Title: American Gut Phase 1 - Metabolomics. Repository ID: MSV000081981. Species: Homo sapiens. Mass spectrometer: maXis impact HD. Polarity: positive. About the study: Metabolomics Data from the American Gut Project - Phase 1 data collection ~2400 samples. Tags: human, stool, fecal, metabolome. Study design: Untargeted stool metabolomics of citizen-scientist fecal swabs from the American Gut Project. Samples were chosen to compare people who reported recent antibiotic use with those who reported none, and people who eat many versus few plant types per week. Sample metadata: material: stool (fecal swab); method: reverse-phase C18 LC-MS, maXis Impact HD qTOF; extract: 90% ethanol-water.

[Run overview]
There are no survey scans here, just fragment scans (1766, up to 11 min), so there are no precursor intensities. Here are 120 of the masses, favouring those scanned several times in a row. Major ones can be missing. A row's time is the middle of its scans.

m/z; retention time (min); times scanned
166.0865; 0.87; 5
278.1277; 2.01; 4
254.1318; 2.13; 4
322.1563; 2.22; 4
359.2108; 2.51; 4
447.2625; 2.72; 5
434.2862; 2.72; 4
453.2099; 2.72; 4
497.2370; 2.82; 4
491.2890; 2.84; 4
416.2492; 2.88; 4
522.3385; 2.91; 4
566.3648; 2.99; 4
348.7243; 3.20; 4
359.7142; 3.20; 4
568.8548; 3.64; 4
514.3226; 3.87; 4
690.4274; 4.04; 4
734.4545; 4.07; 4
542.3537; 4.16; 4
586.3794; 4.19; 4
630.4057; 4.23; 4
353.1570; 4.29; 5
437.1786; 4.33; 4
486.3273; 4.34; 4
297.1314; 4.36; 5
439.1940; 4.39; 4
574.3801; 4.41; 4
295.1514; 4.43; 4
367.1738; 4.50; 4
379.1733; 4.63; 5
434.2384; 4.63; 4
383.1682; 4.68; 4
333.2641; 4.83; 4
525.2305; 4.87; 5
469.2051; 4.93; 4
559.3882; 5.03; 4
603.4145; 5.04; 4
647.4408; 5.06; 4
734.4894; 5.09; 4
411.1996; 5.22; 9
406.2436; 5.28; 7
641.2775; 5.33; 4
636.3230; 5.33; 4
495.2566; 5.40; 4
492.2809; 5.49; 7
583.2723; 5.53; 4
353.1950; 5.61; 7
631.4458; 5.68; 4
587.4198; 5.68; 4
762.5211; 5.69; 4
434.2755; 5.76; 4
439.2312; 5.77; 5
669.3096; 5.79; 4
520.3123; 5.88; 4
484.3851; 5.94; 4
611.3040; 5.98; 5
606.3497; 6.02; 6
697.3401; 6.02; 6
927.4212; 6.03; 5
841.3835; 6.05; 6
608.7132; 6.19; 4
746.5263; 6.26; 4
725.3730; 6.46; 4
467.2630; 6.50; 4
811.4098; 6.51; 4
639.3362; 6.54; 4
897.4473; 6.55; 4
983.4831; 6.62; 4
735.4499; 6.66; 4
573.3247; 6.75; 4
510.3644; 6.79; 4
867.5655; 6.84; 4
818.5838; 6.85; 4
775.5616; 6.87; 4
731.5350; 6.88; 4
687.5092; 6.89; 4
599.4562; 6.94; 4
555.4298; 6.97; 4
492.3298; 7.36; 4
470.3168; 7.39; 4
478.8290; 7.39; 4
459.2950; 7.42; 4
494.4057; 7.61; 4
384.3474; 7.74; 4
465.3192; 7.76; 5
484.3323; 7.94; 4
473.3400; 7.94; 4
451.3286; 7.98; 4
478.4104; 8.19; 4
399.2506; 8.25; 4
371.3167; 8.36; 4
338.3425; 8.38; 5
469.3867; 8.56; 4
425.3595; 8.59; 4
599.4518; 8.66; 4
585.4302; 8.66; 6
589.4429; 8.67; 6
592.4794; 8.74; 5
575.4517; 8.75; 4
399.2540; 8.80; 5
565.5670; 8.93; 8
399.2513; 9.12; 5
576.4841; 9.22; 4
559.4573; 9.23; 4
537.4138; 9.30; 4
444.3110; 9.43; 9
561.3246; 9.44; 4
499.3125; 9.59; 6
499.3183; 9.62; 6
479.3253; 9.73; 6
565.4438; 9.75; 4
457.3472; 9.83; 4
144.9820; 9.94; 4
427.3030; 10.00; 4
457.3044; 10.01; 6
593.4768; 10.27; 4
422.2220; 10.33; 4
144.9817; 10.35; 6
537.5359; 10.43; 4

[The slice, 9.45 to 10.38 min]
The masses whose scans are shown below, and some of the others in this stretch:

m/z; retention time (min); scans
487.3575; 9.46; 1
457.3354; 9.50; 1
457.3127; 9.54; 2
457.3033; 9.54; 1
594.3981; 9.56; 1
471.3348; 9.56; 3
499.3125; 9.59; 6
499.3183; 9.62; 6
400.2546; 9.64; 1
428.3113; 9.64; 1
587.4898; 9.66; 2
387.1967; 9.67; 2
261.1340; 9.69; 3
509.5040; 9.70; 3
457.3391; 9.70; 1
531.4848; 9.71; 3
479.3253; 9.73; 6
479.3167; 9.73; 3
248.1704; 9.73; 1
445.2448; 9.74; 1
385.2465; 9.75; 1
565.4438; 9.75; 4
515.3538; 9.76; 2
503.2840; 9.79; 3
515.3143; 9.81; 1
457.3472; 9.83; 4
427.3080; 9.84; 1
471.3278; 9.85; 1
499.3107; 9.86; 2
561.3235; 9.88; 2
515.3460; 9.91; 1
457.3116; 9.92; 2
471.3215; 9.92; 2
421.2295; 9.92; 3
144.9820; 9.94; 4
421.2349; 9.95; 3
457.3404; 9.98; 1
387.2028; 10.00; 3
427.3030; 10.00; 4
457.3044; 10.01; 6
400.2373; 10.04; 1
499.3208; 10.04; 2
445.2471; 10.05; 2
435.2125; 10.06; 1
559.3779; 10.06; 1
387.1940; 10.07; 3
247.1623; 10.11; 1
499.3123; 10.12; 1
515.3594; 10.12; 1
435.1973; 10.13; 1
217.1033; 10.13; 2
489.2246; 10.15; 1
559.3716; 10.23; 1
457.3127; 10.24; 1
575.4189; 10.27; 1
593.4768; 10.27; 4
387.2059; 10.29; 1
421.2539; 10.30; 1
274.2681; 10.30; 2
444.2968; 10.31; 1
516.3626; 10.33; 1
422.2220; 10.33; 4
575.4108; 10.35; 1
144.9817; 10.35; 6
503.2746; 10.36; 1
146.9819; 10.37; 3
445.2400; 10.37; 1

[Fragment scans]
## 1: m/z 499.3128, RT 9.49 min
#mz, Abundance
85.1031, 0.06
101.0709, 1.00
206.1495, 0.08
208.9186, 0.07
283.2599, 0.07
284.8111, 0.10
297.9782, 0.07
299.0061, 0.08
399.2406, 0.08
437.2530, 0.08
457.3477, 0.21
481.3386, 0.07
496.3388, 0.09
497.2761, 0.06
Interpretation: Peaks explained: 399.2406 C22H31N4O3+, 206.1495 C8H20N3O3+, 101.0709 C4H9N2O+. Tentative composition C24H43N4O7+.

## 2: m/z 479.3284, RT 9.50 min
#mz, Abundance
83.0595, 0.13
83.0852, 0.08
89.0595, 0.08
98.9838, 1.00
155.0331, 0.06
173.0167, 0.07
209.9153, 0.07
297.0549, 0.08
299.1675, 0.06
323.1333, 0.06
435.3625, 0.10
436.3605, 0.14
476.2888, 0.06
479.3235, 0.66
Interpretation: Low-mass fragments fit 89.0595 C4H9O2+, 83.0852 C6H11+, 83.0595 C4H7N2+. Formula: undetermined. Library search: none.

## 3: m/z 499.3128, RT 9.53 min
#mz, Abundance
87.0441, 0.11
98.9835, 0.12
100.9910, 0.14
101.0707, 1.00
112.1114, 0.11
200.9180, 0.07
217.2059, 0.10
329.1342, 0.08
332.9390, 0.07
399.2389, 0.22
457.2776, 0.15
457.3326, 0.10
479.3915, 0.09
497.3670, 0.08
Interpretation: Low-mass fragments fit 112.1114 C7H14N+, 101.0707 C4H9N2O+, 87.0441 C4H7O2+. Formula: undetermined. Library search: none.

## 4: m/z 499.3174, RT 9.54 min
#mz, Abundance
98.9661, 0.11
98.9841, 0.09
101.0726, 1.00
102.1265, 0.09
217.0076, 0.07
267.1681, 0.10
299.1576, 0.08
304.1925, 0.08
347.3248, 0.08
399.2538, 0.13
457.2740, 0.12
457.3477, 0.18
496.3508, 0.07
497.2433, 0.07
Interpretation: Fragments: 399.2538 C25H35O4+, 267.1681 C14H23N2O3+, 102.1265 C6H16N+. Tentative composition C29H43N2O5+. Some main peaks are unassigned, so the spectrum may be mixed.

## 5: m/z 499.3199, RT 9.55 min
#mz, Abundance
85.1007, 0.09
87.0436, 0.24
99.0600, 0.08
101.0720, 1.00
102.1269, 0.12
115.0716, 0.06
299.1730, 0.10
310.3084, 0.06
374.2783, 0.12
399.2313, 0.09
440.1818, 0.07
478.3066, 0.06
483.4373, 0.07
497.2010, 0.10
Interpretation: Low-mass fragments fit 102.1269 C6H16N+, 87.0436 C4H7O2+, 85.1007 C6H13+. Formula: undetermined. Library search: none.

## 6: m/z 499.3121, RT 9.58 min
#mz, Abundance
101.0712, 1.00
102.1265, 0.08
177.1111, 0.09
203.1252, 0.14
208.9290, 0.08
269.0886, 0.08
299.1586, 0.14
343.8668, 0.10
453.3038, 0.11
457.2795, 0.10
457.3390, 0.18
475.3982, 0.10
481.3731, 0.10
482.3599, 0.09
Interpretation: Neutral losses: CH2O2 to 453.3038. Low-mass fragments fit 101.0712 C4H9N2O+. Formula: undetermined. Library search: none.

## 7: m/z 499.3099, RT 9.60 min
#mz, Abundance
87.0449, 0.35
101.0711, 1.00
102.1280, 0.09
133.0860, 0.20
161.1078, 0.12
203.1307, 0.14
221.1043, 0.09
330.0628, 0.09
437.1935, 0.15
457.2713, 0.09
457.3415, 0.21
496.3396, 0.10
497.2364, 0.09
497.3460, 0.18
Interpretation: Low-mass fragments fit 102.1280 C6H16N+, 101.0711 C4H9N2O+. Formula: undetermined. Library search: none.

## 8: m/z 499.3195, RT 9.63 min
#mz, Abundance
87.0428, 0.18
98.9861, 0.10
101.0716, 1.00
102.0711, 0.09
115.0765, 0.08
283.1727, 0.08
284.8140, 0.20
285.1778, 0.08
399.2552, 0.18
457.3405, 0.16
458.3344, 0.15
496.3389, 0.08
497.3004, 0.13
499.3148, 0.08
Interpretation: Low-mass fragments fit 101.0716 C4H9N2O+. Formula: undetermined. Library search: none.

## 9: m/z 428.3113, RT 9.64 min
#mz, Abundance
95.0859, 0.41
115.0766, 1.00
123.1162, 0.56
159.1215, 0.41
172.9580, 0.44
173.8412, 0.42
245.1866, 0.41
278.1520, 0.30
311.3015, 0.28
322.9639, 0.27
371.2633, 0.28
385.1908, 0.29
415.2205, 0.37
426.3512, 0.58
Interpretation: Low-mass fragments fit 123.1162 C9H15+, 95.0859 C7H11+. Formula: undetermined. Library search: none.

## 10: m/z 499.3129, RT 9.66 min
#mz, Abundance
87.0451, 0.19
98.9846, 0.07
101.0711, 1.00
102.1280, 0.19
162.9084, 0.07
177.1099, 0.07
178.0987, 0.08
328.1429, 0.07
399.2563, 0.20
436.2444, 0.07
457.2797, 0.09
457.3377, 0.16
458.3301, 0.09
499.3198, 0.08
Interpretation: Low-mass fragments fit 102.1280 C6H16N+, 101.0711 C4H9N2O+. Formula: undetermined. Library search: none.

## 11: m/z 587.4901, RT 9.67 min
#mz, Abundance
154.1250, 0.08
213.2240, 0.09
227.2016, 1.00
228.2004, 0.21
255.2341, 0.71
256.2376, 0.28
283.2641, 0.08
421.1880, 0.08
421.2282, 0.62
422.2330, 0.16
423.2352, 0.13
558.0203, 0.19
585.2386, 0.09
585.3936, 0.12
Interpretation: Tentative composition C34H67O7+. A better scan would help confirm this.

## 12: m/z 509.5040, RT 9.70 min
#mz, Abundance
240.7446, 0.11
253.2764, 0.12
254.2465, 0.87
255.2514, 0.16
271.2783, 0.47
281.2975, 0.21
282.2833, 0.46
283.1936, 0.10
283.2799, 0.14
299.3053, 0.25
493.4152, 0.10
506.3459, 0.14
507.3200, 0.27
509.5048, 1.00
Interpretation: Tentative composition C32H65N2O2+.

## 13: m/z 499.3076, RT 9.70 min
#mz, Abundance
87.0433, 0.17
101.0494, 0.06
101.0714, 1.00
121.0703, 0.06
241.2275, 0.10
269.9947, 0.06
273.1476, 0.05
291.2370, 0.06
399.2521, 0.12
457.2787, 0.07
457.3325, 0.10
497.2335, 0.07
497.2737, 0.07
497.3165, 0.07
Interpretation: Low-mass fragments fit 101.0714 C4H9N2O+, 87.0433 C4H7O2+. Formula: undetermined. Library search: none.

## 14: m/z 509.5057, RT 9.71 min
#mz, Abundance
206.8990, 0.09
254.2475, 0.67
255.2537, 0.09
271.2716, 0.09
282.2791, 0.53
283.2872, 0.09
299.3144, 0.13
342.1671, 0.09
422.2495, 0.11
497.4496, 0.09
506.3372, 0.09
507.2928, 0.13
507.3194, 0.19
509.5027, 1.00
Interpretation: Tentative composition C32H65N2O2+. A better scan would help confirm this.

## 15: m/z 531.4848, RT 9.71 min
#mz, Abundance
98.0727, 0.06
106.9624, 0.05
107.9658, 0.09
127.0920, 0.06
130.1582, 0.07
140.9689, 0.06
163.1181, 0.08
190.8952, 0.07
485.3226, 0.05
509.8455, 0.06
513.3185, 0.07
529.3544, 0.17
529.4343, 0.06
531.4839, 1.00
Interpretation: Tentative composition C32H64N2NaO2+. Another ion of the same compound would help confirm this.

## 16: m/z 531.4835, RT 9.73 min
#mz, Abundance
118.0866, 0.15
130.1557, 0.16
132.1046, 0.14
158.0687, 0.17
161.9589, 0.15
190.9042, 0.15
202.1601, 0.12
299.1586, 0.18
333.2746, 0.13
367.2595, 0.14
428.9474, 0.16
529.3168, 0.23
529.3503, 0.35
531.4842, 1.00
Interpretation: Tentative composition C32H64N2NaO2+. Another ion of the same compound would help confirm this.

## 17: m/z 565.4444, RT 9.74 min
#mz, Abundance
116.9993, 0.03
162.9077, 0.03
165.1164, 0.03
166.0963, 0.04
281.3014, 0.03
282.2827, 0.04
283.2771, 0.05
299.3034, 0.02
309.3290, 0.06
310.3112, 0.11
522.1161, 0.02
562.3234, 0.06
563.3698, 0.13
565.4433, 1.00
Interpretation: Tentative composition C32H62NaO6+. Another ion of the same compound would help confirm this.

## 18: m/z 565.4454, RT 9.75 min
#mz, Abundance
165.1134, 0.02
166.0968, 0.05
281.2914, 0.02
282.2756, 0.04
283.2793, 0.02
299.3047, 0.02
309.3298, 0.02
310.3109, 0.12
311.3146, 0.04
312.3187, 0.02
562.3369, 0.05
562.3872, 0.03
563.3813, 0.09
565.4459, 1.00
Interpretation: Tentative composition C32H62NaO6+. Another ion of the same compound would help confirm this.

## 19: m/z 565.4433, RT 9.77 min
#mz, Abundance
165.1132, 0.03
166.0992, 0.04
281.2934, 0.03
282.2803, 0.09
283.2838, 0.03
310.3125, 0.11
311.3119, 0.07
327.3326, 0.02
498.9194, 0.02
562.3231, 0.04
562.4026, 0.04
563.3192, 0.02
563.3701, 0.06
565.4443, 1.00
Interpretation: Tentative composition C32H62NaO6+. Another ion of the same compound would help confirm this.

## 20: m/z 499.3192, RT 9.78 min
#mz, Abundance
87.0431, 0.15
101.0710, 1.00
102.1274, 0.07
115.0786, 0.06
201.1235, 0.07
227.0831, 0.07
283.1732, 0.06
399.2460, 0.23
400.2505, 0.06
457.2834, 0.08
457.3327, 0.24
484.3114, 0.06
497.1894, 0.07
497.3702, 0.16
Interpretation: Low-mass fragments fit 102.1274 C6H16N+, 101.0710 C4H9N2O+, 87.0431 C4H7O2+. Formula: undetermined. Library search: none.

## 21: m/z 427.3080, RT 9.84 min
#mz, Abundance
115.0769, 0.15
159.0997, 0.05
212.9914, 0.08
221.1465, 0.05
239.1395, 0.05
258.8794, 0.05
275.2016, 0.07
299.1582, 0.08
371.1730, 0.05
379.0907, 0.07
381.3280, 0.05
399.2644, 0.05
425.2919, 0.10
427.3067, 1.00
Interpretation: Formula: undetermined. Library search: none.

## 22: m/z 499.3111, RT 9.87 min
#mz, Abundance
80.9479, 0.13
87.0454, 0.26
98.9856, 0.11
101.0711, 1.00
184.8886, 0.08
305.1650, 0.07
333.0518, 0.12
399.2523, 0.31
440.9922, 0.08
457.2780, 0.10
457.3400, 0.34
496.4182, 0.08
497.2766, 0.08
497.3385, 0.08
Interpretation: Low-mass fragments fit 101.0711 C4H9N2O+. Formula: undetermined. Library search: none.

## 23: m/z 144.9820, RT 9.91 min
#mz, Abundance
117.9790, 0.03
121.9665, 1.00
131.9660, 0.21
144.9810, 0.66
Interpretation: Likely inorganic or metal-containing ion.

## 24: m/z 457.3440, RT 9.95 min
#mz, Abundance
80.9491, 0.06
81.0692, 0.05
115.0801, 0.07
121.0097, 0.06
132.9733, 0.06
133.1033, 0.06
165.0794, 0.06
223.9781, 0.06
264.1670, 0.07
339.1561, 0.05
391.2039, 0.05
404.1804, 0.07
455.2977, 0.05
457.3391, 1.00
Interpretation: Tentative composition C28H45N2O3+. A better scan would help confirm this.

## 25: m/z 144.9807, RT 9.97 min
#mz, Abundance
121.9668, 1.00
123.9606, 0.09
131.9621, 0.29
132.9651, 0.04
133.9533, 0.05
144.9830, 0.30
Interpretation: Likely inorganic or metal-containing ion.

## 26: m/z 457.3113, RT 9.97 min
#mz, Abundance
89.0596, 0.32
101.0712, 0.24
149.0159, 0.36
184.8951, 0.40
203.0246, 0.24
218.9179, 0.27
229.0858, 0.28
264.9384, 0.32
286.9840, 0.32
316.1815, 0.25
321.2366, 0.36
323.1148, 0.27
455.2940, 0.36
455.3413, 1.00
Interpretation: Low-mass fragments fit 101.0712 C4H9N2O+, 89.0596 C4H9O2+. Possible markers: 89.0596 (polyethylene glycol unit). Formula: undetermined. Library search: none.

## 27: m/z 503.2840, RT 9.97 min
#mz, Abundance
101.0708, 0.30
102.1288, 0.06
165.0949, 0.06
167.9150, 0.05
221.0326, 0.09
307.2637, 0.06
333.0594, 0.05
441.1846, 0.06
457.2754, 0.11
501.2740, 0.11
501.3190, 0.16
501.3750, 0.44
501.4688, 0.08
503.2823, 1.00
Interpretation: Low-mass fragments fit 101.0708 C4H9N2O+. Formula: undetermined. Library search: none.

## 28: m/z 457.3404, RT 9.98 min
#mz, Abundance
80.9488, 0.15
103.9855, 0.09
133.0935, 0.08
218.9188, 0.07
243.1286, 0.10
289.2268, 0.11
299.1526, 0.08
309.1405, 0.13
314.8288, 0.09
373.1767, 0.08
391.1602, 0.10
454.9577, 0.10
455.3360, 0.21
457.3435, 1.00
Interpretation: Tentative composition C28H45N2O3+. A better scan would help confirm this.

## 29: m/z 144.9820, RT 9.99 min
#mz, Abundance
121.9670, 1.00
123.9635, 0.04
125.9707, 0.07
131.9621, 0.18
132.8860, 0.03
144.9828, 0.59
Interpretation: Likely inorganic or metal-containing ion.

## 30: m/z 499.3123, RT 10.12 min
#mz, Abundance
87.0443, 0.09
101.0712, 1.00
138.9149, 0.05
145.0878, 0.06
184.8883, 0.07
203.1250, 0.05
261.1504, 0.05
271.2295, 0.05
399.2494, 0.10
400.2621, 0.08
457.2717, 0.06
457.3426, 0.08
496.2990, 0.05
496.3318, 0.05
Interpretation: Low-mass fragments fit 101.0712 C4H9N2O+, 87.0443 C4H7O2+. Formula: undetermined. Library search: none.

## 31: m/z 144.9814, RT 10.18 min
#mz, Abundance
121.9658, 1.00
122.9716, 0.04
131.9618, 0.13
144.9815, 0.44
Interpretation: Likely inorganic or metal-containing ion.

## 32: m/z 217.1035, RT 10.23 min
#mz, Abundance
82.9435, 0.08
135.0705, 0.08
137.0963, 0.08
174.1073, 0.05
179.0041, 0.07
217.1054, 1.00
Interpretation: Likely inorganic or metal-containing ion. A better scan would help confirm this.

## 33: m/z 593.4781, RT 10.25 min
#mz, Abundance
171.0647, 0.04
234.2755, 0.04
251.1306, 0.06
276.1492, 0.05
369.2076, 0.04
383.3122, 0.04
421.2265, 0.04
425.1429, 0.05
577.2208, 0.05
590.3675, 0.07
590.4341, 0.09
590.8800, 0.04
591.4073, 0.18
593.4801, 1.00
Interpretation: Tentative composition C36H65O6+. A better scan would help confirm this.

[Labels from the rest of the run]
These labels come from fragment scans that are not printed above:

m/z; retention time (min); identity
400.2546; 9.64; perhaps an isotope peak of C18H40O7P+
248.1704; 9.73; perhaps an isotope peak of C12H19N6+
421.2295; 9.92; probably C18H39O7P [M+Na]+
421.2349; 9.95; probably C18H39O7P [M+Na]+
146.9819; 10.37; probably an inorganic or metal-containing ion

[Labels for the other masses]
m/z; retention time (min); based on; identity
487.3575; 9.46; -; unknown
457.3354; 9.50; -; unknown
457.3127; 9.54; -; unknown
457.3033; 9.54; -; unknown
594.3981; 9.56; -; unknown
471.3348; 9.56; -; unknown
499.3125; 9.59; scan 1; tentatively C24H43N4O7+
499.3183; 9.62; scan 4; tentatively C29H43N2O5+ (the spectrum may be mixed)
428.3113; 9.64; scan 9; unknown
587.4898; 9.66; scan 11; tentatively C34H67O7+
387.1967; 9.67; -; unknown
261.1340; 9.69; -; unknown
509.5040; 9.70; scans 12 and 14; tentatively C32H65N2O2+
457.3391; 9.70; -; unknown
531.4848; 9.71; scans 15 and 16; tentatively C32H64N2NaO2+
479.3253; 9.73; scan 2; unknown
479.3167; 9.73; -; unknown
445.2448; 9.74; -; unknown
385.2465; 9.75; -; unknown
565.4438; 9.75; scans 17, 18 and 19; tentatively C32H62NaO6+
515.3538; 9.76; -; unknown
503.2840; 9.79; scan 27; unknown
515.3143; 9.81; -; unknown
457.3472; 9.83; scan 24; tentatively C28H45N2O3+
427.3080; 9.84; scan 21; unknown
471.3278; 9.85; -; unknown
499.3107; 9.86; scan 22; unknown
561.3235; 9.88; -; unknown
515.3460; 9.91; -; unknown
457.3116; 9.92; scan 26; unknown
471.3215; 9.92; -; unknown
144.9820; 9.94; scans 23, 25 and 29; probably an inorganic or metal-containing ion
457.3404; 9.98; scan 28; tentatively C28H45N2O3+
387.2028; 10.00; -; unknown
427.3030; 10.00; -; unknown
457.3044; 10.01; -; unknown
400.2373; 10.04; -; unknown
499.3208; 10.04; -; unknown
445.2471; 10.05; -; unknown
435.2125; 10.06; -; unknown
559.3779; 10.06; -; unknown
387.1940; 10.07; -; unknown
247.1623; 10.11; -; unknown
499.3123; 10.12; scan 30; unknown
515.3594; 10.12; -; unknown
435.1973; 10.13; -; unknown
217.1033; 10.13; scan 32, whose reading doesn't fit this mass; unknown
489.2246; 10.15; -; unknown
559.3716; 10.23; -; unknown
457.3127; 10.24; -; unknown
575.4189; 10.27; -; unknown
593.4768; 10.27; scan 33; tentatively C36H65O6+
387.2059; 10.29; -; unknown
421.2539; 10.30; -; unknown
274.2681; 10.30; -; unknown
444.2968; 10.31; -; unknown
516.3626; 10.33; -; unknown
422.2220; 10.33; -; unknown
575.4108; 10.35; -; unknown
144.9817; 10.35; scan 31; probably an inorganic or metal-containing ion
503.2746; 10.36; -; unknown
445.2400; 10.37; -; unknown